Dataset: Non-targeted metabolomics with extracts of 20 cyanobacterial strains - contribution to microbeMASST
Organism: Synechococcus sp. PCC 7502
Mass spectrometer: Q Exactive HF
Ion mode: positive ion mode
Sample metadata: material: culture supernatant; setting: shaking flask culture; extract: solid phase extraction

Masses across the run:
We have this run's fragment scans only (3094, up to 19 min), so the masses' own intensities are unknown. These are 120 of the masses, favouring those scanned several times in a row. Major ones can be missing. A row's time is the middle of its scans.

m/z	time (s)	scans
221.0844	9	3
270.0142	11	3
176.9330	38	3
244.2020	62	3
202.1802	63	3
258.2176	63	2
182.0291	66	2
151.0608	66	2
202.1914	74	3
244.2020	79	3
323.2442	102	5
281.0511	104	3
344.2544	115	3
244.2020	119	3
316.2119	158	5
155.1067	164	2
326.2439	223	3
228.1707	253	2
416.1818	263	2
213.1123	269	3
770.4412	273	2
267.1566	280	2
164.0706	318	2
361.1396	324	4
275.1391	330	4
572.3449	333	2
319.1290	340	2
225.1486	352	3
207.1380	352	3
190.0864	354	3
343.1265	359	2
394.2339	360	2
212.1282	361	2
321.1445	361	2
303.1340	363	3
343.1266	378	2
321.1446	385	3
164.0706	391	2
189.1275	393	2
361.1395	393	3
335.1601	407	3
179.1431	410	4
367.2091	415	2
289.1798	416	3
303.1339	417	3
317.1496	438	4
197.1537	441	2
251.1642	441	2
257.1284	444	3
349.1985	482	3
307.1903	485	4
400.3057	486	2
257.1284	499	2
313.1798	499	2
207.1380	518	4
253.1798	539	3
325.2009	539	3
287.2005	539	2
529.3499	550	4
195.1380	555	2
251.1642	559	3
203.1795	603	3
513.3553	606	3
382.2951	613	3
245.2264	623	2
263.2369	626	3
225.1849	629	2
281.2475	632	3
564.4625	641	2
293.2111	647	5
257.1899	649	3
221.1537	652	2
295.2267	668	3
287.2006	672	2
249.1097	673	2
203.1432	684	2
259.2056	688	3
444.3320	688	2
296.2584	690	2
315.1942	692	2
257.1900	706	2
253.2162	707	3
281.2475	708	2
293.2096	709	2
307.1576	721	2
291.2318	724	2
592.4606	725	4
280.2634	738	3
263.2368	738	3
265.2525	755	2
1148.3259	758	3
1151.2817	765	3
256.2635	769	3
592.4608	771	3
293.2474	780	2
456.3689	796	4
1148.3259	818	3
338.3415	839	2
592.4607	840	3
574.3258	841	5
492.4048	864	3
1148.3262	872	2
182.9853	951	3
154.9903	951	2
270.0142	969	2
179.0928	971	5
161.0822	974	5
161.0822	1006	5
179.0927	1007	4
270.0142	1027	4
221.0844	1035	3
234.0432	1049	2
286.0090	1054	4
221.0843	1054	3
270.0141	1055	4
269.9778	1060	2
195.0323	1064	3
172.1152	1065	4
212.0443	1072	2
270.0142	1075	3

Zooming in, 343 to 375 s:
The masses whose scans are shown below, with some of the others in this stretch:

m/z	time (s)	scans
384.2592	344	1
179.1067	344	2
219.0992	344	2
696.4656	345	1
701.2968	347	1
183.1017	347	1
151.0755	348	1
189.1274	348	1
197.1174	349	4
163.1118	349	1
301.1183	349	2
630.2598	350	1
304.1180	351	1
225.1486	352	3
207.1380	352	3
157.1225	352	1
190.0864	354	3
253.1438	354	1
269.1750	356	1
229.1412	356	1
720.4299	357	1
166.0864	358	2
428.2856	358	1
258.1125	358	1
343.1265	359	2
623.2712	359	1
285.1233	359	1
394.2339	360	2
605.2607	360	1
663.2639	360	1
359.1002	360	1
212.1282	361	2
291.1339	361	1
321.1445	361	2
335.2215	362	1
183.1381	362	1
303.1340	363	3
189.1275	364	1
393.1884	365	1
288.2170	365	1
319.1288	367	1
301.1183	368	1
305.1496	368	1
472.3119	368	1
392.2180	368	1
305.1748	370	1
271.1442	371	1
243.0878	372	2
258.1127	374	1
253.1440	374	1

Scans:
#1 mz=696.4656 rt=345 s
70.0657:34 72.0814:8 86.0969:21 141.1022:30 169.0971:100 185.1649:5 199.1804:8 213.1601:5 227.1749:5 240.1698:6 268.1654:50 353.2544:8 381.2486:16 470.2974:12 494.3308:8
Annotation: Small ions: 141.1022 C7H13N2O+, 86.0969 C5H12N+, 72.0814 C4H10N+, 70.0657 C4H8N+. Commonly read as 86.0969 (leucine or isoleucine immonium), 70.0657 (proline immonium), though other structures fit.

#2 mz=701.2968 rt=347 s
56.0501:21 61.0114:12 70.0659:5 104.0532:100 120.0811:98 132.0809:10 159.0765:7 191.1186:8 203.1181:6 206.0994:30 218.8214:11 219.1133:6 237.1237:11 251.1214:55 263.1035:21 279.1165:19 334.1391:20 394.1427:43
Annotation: Candidate ion formulas, none certain: C39H43F2N4O4S+, score 0.67; C36H44F3N4O5S+, score 0.32. If right, neutral C39H42F2N4O4S, [M+H]+. Under C39H43F2N4O4S+: fragments: 219.1133 C12H15N2O2+, 203.1181 C12H15N2O+, 191.1186 C11H15N2O+, 159.0765 C6H11N2O3+, 132.0809 C9H10N+, 120.0811 C8H10N+, 104.0532 C4H10NS+, 70.0659 C4H8N+, 61.0114 C2H5S+, 56.0501 C3H6N+.

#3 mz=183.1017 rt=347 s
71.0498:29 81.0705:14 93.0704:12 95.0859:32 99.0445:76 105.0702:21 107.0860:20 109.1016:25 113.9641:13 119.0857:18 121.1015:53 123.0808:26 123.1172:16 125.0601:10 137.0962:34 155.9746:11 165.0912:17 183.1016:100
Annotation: C10H15O3+; most likely C10H14O3 as [M+H]+. No structure assigned.
Peak formulas, by exact mass:
- 183.1016: C10H15O3+ (precursor)
- 165.0912: C10H13O2+ (H2O lost)
- 137.0962: C9H13O+ (CH2O2 lost)
- 125.0601: C7H9O2+ (C3H6O lost)
- 123.0808: C8H11O+ (C2H4O2 lost)
- 121.1015: C9H13+ (CH2O3 lost)
- 119.0857: C9H11+ (CH2O2 + H2O lost)
- 109.1016: C8H13+ (C2H2O3 lost)
- 107.0860: C8H11+ (C2H4O3 lost)
- 105.0702: C8H9+ (C2H6O3 lost)
- 99.0445: C5H7O2+ (C5H8O lost)
- 95.0859: C7H11+ (C3H4O3 lost)
- 93.0704: C7H9+ (C3H6O3 lost)
- 81.0705: C6H9+
- 71.0498: C4H7O+

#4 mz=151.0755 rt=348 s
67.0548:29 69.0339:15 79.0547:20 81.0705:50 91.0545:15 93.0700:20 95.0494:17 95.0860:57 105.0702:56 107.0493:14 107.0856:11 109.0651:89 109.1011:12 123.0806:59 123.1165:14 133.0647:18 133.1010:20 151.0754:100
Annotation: Composition C9H11O2+; not identified further.
Peak formulas, by exact mass:
- 151.0754: C9H11O2+ (precursor)
- 133.0647: C9H9O+ (H2O lost)
- 123.0806: C8H11O+ (CO lost)
- 109.0651: C7H9O+ (C2H2O lost)
- 107.0856: C8H11+ (CO2 lost)
- 107.0493: C7H7O+ (C2H4O lost)
- 105.0702: C8H9+ (CH2O2 lost)
- 95.0860: C7H11+ (C2O2 lost)
- 95.0494: C6H7O+ (C3H4O lost)
- 93.0700: C7H9+ (C2H2O2 lost)
- 91.0545: C7H7+ (C2H4O2 lost)
- 81.0705: C6H9+ (C3H2O2 lost)
- 79.0547: C6H7+ (C3H4O2 lost)
- 69.0339: C4H5O+ (C5H6O lost)
- 67.0548: C5H7+ (C4H4O2 lost)

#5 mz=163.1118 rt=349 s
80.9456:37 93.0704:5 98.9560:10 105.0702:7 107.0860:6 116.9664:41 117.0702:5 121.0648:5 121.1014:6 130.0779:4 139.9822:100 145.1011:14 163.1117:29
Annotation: Tentative composition C11H15O+. Some main peaks are unassigned, so the spectrum may be mixed.

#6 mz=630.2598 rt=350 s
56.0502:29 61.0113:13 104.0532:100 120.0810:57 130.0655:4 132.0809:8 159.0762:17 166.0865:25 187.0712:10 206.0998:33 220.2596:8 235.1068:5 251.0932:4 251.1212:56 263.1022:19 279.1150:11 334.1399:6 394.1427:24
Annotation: C30H40N5O8S+; most likely C30H39N5O8S as [M+H]+. No structure assigned. Class: Carboxylic acids and derivatives.
Peak formulas, by exact mass:
- 263.1022: C11H13N5O3+•
- 251.1212: C13H19N2OS+
- 251.0932: C14H11N4O+
- 206.0998: C12H16NS+
- 187.0712: C7H11N2O4+
- 166.0865: C9H12NO2+
- 159.0762: C6H11N2O3+
- 132.0809: C9H10N+
- 130.0655: C9H8N+
- 120.0810: C8H10N+
- 104.0532: C4H10NS+
- 61.0113: C2H5S+
- 56.0502: C3H6N+
Structure candidates for C30H39N5O8S [M+H]+, most likely first:
- 0.48 CSCCC(N)C(=O)NC(Cc1ccccc1)C(=O)NC(CC(=O)O)C(=O)NC(C)C(=O)NC(Cc1ccccc1)C(=O)O
- 0.52 other

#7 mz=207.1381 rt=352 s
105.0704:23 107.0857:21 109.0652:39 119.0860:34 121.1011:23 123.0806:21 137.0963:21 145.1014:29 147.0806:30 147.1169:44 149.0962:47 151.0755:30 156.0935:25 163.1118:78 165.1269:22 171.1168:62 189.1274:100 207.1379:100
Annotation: Composition C13H19O2+; not identified further.
Peak formulas, by exact mass:
- 207.1379: C13H19O2+ (precursor)
- 189.1274: C13H17O+ (H2O lost)
- 171.1168: C13H15+ (2 H2O lost)
- 165.1269: C11H17O+ (C2H2O lost)
- 163.1118: C11H15O+ (C2H4O lost)
- 156.0935: C12H12+•
- 151.0755: C9H11O2+ (C4H8 lost)
- 149.0962: C10H13O+ (C3H6O lost)
- 147.1169: C11H15+ (C2H4O2 lost)
- 147.0806: C10H11O+ (C3H8O lost)
- 145.1014: C11H13+ (C2H6O2 lost)
- 137.0963: C9H13O+ (C4H6O lost)
- 123.0806: C8H11O+ (C5H8O lost)
- 121.1011: C9H13+ (C4H6O2 lost)
- 119.0860: C9H11+ (C4H8O2 lost)
- 109.0652: C7H9O+ (C6H10O lost)
- 107.0857: C8H11+
- 105.0704: C8H9+

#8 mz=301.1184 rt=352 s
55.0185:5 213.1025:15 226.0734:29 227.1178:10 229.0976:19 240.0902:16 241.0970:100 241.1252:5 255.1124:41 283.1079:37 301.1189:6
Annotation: C16H17N2O4+; most likely C16H16N2O4 as [M+H]+. No structure assigned.
Peak formulas, by exact mass:
- 301.1189: C16H17N2O4+ (precursor)
- 283.1079: C16H15N2O3+ (H2O lost)
- 241.0970: C14H13N2O2+ (C2H4O2 lost)
- 240.0902: C14H12N2O2+•
- 229.0976: C13H13N2O2+ (C3H4O2 lost)
- 227.1178: C14H15N2O+ (C2H2O3 lost)
- 226.0734: C13H10N2O2+•
- 213.1025: C13H13N2O+ (C3H4O3 lost)
- 55.0185: C3H3O+
Structure candidates for C16H16N2O4 [M+H]+, most likely first:
- 0.14 C=CC1=C(C)C(=CC2=NC(=O)C(CCC(=O)O)=C2C)NC1=O
- 0.86 other

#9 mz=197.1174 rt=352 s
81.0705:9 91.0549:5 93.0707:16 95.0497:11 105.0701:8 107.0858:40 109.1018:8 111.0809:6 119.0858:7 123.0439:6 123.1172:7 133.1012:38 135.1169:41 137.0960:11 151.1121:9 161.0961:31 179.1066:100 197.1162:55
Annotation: C11H16O3, seen as [M+H]+. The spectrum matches Loliolide, CC1(C)CC(O)CC2(C)OC(=O)C=C12 (MSI level 2).
Peak formulas, by exact mass:
- 197.1162: C11H17O3+ (precursor)
- 179.1066: C11H15O2+ (H2O lost)
- 161.0961: C11H13O+ (2 H2O lost)
- 151.1121: C10H15O+ (CH2O2 lost)
- 137.0960: C9H13O+ (C2H4O2 lost)
- 135.1169: C10H15+ (CH2O3 lost)
- 133.1012: C10H13+ (CH2O2 + H2O lost)
- 123.1172: C9H15+ (C2H2O3 lost)
- 123.0439: C7H7O2+ (C4H10O lost)
- 119.0858: C9H11+ (C2H6O3 lost)
- 109.1018: C8H13+ (C3H4O3 lost)
- 107.0858: C8H11+ (C3H6O3 lost)
- 105.0701: C8H9+ (C3H8O3 lost)
- 95.0497: C6H7O+
- 93.0707: C7H9+
- 91.0549: C7H7+
- 81.0705: C6H9+

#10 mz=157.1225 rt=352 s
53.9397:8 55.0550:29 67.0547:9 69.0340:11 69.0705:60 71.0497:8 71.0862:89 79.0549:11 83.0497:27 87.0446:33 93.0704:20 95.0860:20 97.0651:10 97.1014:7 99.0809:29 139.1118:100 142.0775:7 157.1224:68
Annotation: C9H17O2+; most likely C9H16O2 as [M+H]+. No structure assigned.
Peak formulas, by exact mass:
- 157.1224: C9H17O2+ (precursor)
- 139.1118: C9H15O+ (H2O lost)
- 99.0809: C6H11O+ (C3H6O lost)
- 97.1014: C7H13+ (C2H4O2 lost)
- 97.0651: C6H9O+ (C3H8O lost)
- 95.0860: C7H11+ (C2H6O2 lost)
- 93.0704: C7H9+
- 87.0446: C4H7O2+ (C5H10 lost)
- 83.0497: C5H7O+ (C4H10O lost)
- 79.0549: C6H7+
- 71.0862: C5H11+ (C4H6O2 lost)
- 71.0497: C4H7O+ (C5H10O lost)
- 69.0705: C5H9+ (C4H8O2 lost)
- 69.0340: C4H5O+ (C5H12O lost)
- 67.0547: C5H7+ (C4H10O2 lost)
- 55.0550: C4H7+
Structure candidates for C9H16O2 [M+H]+, most likely first:
- 0.17 4-Oxononanal, CCCCCC(=O)CCC=O
- 0.09 4-hydroxynon-3-en-2-one, CCCCCC(O)=CC(C)=O
- 0.74 other

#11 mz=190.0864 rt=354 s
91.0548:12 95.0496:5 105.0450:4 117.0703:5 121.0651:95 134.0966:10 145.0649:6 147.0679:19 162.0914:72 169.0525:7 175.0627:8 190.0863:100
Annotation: Composition C11H12NO2+; not identified further.
Peak formulas, by exact mass:
- 190.0863: C11H12NO2+ (precursor)
- 162.0914: C10H12NO+ (CO lost)
- 147.0679: C9H9NO+•
- 145.0649: C10H9O+ (CH3NO lost)
- 134.0966: C9H12N+ (C2O2 lost)
- 121.0651: C8H9O+ (C3H3NO lost)
- 117.0703: C9H9+ (C2H3NO2 lost)
- 95.0496: C6H7O+ (C5H5NO lost)
- 91.0548: C7H7+ (C4H5NO2 lost)

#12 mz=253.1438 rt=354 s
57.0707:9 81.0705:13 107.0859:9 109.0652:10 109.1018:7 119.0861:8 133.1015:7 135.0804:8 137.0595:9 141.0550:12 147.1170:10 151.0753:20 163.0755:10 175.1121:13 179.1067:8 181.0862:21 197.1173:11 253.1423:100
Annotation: Neutral losses: C6H10O4 to 107.0859. Small ions: 147.1170 C11H15+, 141.0550 C7H9O3+, 135.0804 C9H11O+, 133.1015 C10H13+, 119.0861 C9H11+, 109.1018 C8H13+, 109.0652 C7H9O+, 107.0859 C8H11+, 81.0705 C6H9+.

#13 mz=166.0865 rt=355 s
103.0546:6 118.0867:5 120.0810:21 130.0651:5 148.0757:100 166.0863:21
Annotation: C9H12NO2+; most likely C9H11NO2 as [M+H]+. No structure assigned.
Peak formulas, by exact mass:
- 166.0863: C9H12NO2+ (precursor)
- 148.0757: C9H10NO+ (H2O lost)
- 130.0651: C9H8N+ (2 H2O lost)
- 120.0810: C8H10N+ (CH2O2 lost)
- 103.0546: C8H7+ (CH5NO2 lost)

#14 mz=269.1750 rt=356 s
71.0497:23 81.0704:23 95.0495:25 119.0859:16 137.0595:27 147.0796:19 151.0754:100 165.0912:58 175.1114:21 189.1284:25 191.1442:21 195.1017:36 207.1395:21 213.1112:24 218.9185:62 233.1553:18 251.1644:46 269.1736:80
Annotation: Composition C15H25O4+; not identified further.
Peak formulas, by exact mass:
- 269.1736: C15H25O4+ (precursor)
- 251.1644: C15H23O3+ (H2O lost)
- 207.1395: C13H19O2+ (C2H6O2 lost)
- 195.1017: C11H15O3+ (C4H10O lost)
- 191.1442: C13H19O+ (C2H6O3 lost)
- 189.1284: C13H17O+
- 175.1114: C12H15O+
- 165.0912: C10H13O2+
- 151.0754: C9H11O2+
- 137.0595: C8H9O2+
- 119.0859: C9H11+
- 95.0495: C6H7O+
- 81.0704: C6H9+
- 71.0497: C4H7O+
Structure candidates for C15H24O4 [M+H]+, most likely first:
- 0.09 CC1=CC2(CC(C)(C)C1(O)C=CC(C)O)OCCO2
- 0.04 Dihydro-7-hydroxymyoporone, CC(CCC(=O)c1ccoc1)CC(O)C(O)C(C)C
- 0.87 other

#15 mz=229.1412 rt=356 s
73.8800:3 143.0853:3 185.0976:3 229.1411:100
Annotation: Composition C10H22NaO4+; not identified further. Another ion of the same compound would help confirm this.

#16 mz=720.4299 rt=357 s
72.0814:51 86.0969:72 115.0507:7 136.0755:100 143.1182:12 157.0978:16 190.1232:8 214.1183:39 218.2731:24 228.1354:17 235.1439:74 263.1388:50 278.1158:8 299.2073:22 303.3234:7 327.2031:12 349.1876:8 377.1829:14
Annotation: Small ions: 157.0978 C7H13N2O2+, 143.1182 C7H15N2O+, 115.0507 C4H7N2O2+, 86.0969 C5H12N+, 72.0814 C4H10N+. Commonly read as 86.0969 (leucine or isoleucine immonium), though other structures fit.

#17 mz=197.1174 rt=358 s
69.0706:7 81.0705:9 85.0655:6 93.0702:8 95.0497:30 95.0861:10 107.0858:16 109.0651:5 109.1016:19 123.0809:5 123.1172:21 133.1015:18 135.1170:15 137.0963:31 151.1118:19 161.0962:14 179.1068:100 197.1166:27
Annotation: Composition C11H17O3+; not identified further. Class: Benzofurans.
Peak formulas, by exact mass:
- 197.1166: C11H17O3+ (precursor)
- 179.1068: C11H15O2+ (H2O lost)
- 161.0962: C11H13O+ (2 H2O lost)
- 151.1118: C10H15O+ (CH2O2 lost)
- 137.0963: C9H13O+ (C2H4O2 lost)
- 135.1170: C10H15+ (CH2O3 lost)
- 133.1015: C10H13+ (CH2O2 + H2O lost)
- 123.1172: C9H15+ (C2H2O3 lost)
- 123.0809: C8H11O+ (C3H6O2 lost)
- 109.1016: C8H13+ (C3H4O3 lost)
- 109.0651: C7H9O+ (C4H8O2 lost)
- 107.0858: C8H11+ (C3H6O3 lost)
- 95.0861: C7H11+
- 95.0497: C6H7O+
- 93.0702: C7H9+
- 85.0655: C5H9O+
- 81.0705: C6H9+
- 69.0706: C5H9+

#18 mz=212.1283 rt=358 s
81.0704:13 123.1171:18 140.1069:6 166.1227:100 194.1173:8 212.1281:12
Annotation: Composition C11H18NO3+; not identified further.
Peak formulas, by exact mass:
- 212.1281: C11H18NO3+ (precursor)
- 194.1173: C11H16NO2+ (H2O lost)
- 166.1227: C10H16NO+ (CH2O2 lost)
- 140.1069: C8H14NO+ (C3H4O2 lost)
- 123.1171: C9H15+ (C2H3NO3 lost)
- 81.0704: C6H9+

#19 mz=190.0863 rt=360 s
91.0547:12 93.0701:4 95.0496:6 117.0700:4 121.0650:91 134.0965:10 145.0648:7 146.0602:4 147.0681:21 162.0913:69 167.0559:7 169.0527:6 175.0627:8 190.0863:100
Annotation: Composition C11H12NO2+; not identified further.
Peak formulas, by exact mass:
- 190.0863: C11H12NO2+ (precursor)
- 162.0913: C10H12NO+ (CO lost)
- 147.0681: C9H9NO+•
- 146.0602: C9H8NO+ (C2H4O lost)
- 145.0648: C10H9O+ (CH3NO lost)
- 134.0965: C9H12N+ (C2O2 lost)
- 121.0650: C8H9O+ (C3H3NO lost)
- 117.0700: C9H9+ (C2H3NO2 lost)
- 95.0496: C6H7O+ (C5H5NO lost)
- 93.0701: C7H9+ (C4H3NO2 lost)
- 91.0547: C7H7+ (C4H5NO2 lost)

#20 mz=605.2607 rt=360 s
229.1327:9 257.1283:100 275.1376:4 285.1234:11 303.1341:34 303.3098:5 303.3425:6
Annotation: C32H37N4O8+; most likely C16H18N2O4 as [2M+H]+. No structure assigned. Another ion of the same compound would help confirm this.
Peak formulas, by exact mass:
- 303.1341: C16H19N2O4+
- 285.1234: C16H17N2O3+
- 257.1283: C15H17N2O2+

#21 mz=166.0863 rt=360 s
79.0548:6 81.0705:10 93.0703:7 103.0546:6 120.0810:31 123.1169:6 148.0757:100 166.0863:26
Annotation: C9H12NO2+; most likely C9H11NO2 as [M+H]+. No structure assigned.
Peak formulas, by exact mass:
- 166.0863: C9H12NO2+ (precursor)
- 148.0757: C9H10NO+ (H2O lost)
- 120.0810: C8H10N+ (CH2O2 lost)
- 103.0546: C8H7+ (CH5NO2 lost)
- 93.0703: C7H9+ (C2H3NO2 lost)
- 81.0705: C6H9+ (C3H3NO2 lost)
- 79.0548: C6H7+ (C3H5NO2 lost)

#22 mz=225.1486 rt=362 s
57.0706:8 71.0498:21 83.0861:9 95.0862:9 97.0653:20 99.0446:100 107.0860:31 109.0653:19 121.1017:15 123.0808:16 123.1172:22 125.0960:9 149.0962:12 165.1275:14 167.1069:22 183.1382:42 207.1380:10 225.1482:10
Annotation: Composition C13H21O3+; not identified further.
Peak formulas, by exact mass:
- 225.1482: C13H21O3+ (precursor)
- 207.1380: C13H19O2+ (H2O lost)
- 183.1382: C11H19O2+ (C2H2O lost)
- 167.1069: C10H15O2+ (C3H6O lost)
- 165.1275: C11H17O+ (C2H4O2 lost)
- 149.0962: C10H13O+ (C3H8O2 lost)
- 125.0960: C8H13O+
- 123.1172: C9H15+
- 123.0808: C8H11O+
- 121.1017: C9H13+
- 109.0653: C7H9O+
- 107.0860: C8H11+
- 99.0446: C5H7O2+
- 97.0653: C6H9O+
- 95.0862: C7H11+
- 83.0861: C6H11+
- 71.0498: C4H7O+
- 57.0706: C4H9+

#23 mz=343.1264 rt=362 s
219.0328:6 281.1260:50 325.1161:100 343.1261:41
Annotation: Composition C16H20N2NaO5+; not identified further. Another ion of the same compound would help confirm this.
Peak formulas, by exact mass:
- 343.1261: C16H20N2NaO5+ (precursor)
- 325.1161: C16H18N2NaO4+ (H2O lost)
- 281.1260: C15H18N2NaO2+ (CH2O3 lost)

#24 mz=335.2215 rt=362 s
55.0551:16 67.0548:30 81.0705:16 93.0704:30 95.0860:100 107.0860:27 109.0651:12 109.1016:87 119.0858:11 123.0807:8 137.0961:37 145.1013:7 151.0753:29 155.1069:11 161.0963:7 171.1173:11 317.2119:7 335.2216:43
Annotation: C20H31O4+; most likely C20H30O4 as [M+H]+. No structure assigned.
Peak formulas, by exact mass:
- 335.2216: C20H31O4+ (precursor)
- 317.2119: C20H29O3+ (H2O lost)
- 171.1173: C13H15+
- 161.0963: C11H13O+
- 155.1069: C9H15O2+
- 151.0753: C9H11O2+
- 145.1013: C11H13+
- 137.0961: C9H13O+
- 123.0807: C8H11O+
- 119.0858: C9H11+
- 109.1016: C8H13+
- 109.0651: C7H9O+
- 107.0860: C8H11+
- 95.0860: C7H11+
- 93.0704: C7H9+
- 81.0705: C6H9+
- 67.0548: C5H7+
- 55.0551: C4H7+

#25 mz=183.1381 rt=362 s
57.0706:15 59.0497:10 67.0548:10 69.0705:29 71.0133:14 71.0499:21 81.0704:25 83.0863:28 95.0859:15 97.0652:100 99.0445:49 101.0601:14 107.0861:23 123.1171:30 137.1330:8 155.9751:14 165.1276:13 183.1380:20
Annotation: Composition C11H19O2+; not identified further.
Peak formulas, by exact mass:
- 183.1380: C11H19O2+ (precursor)
- 165.1276: C11H17O+ (H2O lost)
- 137.1330: C10H17+ (CH2O2 lost)
- 123.1171: C9H15+ (C2H4O2 lost)
- 107.0861: C8H11+ (C3H8O2 lost)
- 101.0601: C5H9O2+ (C6H10 lost)
- 99.0445: C5H7O2+ (C6H12 lost)
- 97.0652: C6H9O+ (C5H10O lost)
- 95.0859: C7H11+ (C4H8O2 lost)
- 83.0863: C6H11+
- 81.0704: C6H9+
- 71.0499: C4H7O+
- 71.0133: C3H3O2+
- 69.0705: C5H9+
- 67.0548: C5H7+
- 59.0497: C3H7O+
- 57.0706: C4H9+

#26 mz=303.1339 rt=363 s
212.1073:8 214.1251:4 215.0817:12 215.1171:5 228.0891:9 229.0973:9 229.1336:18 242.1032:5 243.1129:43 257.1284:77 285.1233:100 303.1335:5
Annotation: Elutes with scan 20, and the two masses fit one molecule, C16H18N2O4, as [2M+H]+ there and [M+H]+ here. So this ion is probably C16H19N2O4+.
Peak formulas, by exact mass:
- 303.1335: C16H19N2O4+ (precursor)
- 285.1233: C16H17N2O3+ (H2O lost)
- 257.1284: C15H17N2O2+ (CH2O2 lost)
- 243.1129: C14H15N2O2+ (C2H4O2 lost)
- 229.1336: C14H17N2O+ (C2H2O3 lost)
- 229.0973: C13H13N2O2+ (C3H6O2 lost)
- 215.0817: C12H11N2O2+ (C4H8O2 lost)
- 212.1073: C14H14NO+ (C2H5NO3 lost)
Structure candidates for C16H18N2O4 [M+H]+, most likely first:
- 0.26 C=CC1=C(C)C(=CC2=C(C)C(CCC(=O)O)C(=O)N2)NC1=O
- 0.26 C=CC1=C(C)C(=O)NC1=CC1=C(C)C(CCC(=O)O)C(=O)N1
- 0.48 other

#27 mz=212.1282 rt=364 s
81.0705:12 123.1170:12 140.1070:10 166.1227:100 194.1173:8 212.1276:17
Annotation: Composition C11H18NO3+; not identified further.
Peak formulas, by exact mass:
- 212.1276: C11H18NO3+ (precursor)
- 194.1173: C11H16NO2+ (H2O lost)
- 166.1227: C10H16NO+ (CH2O2 lost)
- 140.1070: C8H14NO+ (C3H4O2 lost)
- 123.1170: C9H15+ (C2H3NO3 lost)
- 81.0705: C6H9+

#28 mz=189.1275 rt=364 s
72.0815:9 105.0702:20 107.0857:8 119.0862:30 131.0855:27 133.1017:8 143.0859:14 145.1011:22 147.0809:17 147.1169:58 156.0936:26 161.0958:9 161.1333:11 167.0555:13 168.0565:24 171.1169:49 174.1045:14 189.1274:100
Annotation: Composition C13H17O+; not identified further.
Peak formulas, by exact mass:
- 189.1274: C13H17O+ (precursor)
- 174.1045: C12H14O+•
- 171.1169: C13H15+ (H2O lost)
- 161.1333: C12H17+ (CO lost)
- 161.0958: C11H13O+ (C2H4 lost)
- 156.0936: C12H12+•
- 147.1169: C11H15+ (C2H2O lost)
- 147.0809: C10H11O+ (C3H6 lost)
- 145.1011: C11H13+ (C2H4O lost)
- 143.0859: C11H11+ (C2H6O lost)
- 133.1017: C10H13+ (C3H4O lost)
- 131.0855: C10H11+ (C3H6O lost)
- 119.0862: C9H11+ (C4H6O lost)
- 107.0857: C8H11+ (C5H6O lost)
- 105.0702: C8H9+ (C5H8O lost)

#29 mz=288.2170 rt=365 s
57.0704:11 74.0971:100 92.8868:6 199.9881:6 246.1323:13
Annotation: Composition C15H30NO4+; not identified further.
Peak formulas, by exact mass:
- 74.0971: C4H12N+
- 57.0704: C4H9+

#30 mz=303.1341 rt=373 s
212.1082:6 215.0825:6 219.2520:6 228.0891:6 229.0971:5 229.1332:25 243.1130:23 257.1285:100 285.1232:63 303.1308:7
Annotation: This mass peaks at the same time as that of scan 20, and together they fit one molecule, C16H18N2O4, as [2M+H]+ there and [M+H]+ here. So this ion is probably C16H19N2O4+.
Peak formulas, by exact mass:
- 257.1285: C15H17N2O2+ (CH2O2 lost)
- 243.1130: C14H15N2O2+ (C2H4O2 lost)
- 229.1332: C14H17N2O+ (C2H2O3 lost)
- 229.0971: C13H13N2O2+ (C3H6O2 lost)
- 215.0825: C12H11N2O2+ (C4H8O2 lost)
- 212.1082: C14H14NO+ (C2H5NO3 lost)
Structure candidates for C16H18N2O4 [M+H]+, most likely first:
- 0.25 C=CC1=C(C)C(=CC2=C(C)C(CCC(=O)O)C(=O)N2)NC1=O
- 0.25 C=CC1=C(C)C(=O)NC1=CC1=C(C)C(CCC(=O)O)C(=O)N1
- 0.50 other

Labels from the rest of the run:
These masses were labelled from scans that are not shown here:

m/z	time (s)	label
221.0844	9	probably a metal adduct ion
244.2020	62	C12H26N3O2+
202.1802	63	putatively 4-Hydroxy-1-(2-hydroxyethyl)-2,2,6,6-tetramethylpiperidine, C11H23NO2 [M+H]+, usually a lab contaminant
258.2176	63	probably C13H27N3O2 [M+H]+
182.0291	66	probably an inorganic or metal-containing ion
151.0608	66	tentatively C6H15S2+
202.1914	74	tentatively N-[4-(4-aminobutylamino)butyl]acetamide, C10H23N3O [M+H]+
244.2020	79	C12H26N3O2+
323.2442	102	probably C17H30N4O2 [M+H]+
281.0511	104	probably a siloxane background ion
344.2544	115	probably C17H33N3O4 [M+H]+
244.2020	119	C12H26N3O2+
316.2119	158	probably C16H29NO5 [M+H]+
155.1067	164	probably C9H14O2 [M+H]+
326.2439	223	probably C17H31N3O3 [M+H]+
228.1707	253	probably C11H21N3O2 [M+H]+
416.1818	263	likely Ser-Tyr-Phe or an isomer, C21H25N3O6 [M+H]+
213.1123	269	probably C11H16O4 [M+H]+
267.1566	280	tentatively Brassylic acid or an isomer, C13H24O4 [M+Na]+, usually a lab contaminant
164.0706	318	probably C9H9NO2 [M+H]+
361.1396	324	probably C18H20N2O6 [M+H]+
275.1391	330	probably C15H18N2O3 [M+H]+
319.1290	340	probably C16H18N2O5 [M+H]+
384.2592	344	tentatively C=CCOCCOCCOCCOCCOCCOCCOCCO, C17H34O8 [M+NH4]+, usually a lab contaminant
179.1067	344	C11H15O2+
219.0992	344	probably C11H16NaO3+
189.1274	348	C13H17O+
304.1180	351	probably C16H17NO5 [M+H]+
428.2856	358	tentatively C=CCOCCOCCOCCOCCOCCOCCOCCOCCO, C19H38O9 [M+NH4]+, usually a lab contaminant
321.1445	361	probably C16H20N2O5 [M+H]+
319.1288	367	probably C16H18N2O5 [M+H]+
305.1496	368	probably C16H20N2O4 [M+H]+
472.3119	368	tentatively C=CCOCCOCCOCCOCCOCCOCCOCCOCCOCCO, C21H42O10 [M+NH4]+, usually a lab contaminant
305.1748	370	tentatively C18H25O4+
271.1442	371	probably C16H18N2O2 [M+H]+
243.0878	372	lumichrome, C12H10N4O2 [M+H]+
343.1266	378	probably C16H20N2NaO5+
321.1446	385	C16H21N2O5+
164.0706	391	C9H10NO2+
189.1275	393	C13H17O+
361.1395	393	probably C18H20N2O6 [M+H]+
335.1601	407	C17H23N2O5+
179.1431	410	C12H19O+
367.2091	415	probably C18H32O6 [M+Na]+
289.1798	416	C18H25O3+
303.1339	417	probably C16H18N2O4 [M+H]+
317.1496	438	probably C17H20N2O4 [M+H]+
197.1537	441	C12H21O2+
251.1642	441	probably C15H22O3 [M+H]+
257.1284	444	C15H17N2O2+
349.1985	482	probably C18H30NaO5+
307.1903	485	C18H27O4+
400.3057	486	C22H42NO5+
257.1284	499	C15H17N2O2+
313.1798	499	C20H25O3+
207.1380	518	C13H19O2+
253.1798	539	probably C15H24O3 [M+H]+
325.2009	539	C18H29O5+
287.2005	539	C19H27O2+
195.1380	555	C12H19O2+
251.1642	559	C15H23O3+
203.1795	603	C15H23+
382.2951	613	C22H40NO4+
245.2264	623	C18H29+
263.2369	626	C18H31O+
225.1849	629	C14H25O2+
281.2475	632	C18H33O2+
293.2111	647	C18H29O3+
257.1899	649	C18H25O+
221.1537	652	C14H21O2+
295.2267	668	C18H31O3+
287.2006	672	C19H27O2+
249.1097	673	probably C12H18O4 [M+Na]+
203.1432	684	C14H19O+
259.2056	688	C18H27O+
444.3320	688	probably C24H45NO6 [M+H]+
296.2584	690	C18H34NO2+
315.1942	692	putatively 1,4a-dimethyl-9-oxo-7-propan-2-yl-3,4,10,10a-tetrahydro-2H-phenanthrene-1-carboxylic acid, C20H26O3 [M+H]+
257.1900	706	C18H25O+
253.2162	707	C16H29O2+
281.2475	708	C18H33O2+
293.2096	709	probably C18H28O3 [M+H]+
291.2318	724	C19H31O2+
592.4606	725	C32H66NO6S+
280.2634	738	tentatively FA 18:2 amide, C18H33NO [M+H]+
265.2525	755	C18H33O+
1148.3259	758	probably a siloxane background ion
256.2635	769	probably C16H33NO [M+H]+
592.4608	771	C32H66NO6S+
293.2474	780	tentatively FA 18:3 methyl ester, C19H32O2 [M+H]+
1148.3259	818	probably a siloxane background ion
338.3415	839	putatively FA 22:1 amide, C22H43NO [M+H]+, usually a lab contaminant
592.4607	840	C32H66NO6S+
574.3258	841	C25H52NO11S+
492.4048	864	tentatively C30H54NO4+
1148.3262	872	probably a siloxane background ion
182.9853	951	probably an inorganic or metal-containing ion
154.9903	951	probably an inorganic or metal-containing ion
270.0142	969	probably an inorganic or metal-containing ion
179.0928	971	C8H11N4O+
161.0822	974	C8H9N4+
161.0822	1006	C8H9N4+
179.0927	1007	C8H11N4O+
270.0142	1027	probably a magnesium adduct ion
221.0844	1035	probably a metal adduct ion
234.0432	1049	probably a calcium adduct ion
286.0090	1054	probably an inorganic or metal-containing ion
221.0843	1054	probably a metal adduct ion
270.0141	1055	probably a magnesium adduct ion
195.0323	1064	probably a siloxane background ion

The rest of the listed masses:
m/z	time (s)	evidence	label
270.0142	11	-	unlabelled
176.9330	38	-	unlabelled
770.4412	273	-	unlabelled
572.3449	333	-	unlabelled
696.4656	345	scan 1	unlabelled
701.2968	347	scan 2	unlabelled
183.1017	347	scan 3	probably C10H14O3 [M+H]+
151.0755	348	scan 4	C9H11O2+
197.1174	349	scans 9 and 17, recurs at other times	putatively Loliolide, C11H16O3 [M+H]+ (perhaps background, or a peak's tail)
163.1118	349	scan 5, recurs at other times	tentatively C11H15O+ (the spectrum may be mixed) (perhaps background, or a peak's tail)
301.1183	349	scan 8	probably C16H16N2O4 [M+H]+
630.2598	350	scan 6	probably C30H39N5O8S [M+H]+
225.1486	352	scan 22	C13H21O3+
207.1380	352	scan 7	C13H19O2+
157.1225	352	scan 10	probably C9H16O2 [M+H]+
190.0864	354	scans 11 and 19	C11H12NO2+
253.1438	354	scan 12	unlabelled
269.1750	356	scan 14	C15H25O4+
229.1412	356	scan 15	probably C10H22NaO4+
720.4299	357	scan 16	unlabelled
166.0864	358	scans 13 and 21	probably C9H11NO2 [M+H]+
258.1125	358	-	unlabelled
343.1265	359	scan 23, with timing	probably [M+Na]+ of the molecule that gives 321.1445 (C16H20N2O5)
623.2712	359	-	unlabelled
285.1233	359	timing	probably [M+H-2H2O]+ of the molecule that gives 321.1445 (C16H20N2O5)
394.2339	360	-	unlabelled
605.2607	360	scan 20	probably C16H18N2O4 [2M+H]+
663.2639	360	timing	probably [2M+Na]+ of the molecule that gives 321.1445 (C16H20N2O5)
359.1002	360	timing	probably [M+K]+ of the molecule that gives 321.1445 (C16H20N2O5)
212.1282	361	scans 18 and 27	C11H18NO3+
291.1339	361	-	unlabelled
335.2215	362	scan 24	probably C20H30O4 [M+H]+
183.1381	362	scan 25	C11H19O2+
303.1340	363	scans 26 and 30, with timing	probably [M+H-H2O]+ of the molecule that gives 321.1445 (C16H20N2O5)
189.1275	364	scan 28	C13H17O+
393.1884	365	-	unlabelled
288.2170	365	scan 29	C15H30NO4+
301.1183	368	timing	probably [M+H-H2O]+ of the molecule that gives 319.1288 (C16H18N2O5)
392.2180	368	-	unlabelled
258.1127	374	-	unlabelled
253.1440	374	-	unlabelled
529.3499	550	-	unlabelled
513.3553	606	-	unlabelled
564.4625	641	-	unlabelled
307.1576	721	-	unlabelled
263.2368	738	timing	probably [M+H-NH3]+ of the molecule that gives 280.2634 (tentatively FA 18:2 amide)
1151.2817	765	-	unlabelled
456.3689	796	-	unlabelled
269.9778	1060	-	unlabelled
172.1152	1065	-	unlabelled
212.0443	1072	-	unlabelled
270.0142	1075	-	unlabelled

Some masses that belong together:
- At 361 s, 6 masses probably come from one molecule, C16H20N2O5: 321.1445 [M+H]+, 343.1265 [M+Na]+, 359.1002 [M+K]+, 303.1340 [M+H-H2O]+, 285.1233 [M+H-2H2O]+ and 663.2639 [2M+Na]+.
- At 367 s, 2 masses probably come from one molecule, C16H18N2O5: 319.1288 [M+H]+ and 301.1183 [M+H-H2O]+.
- At 738 s, 2 masses probably come from one molecule, tentatively FA 18:2 amide (C18H33NO): 280.2634 [M+H]+ and 263.2368 [M+H-NH3]+.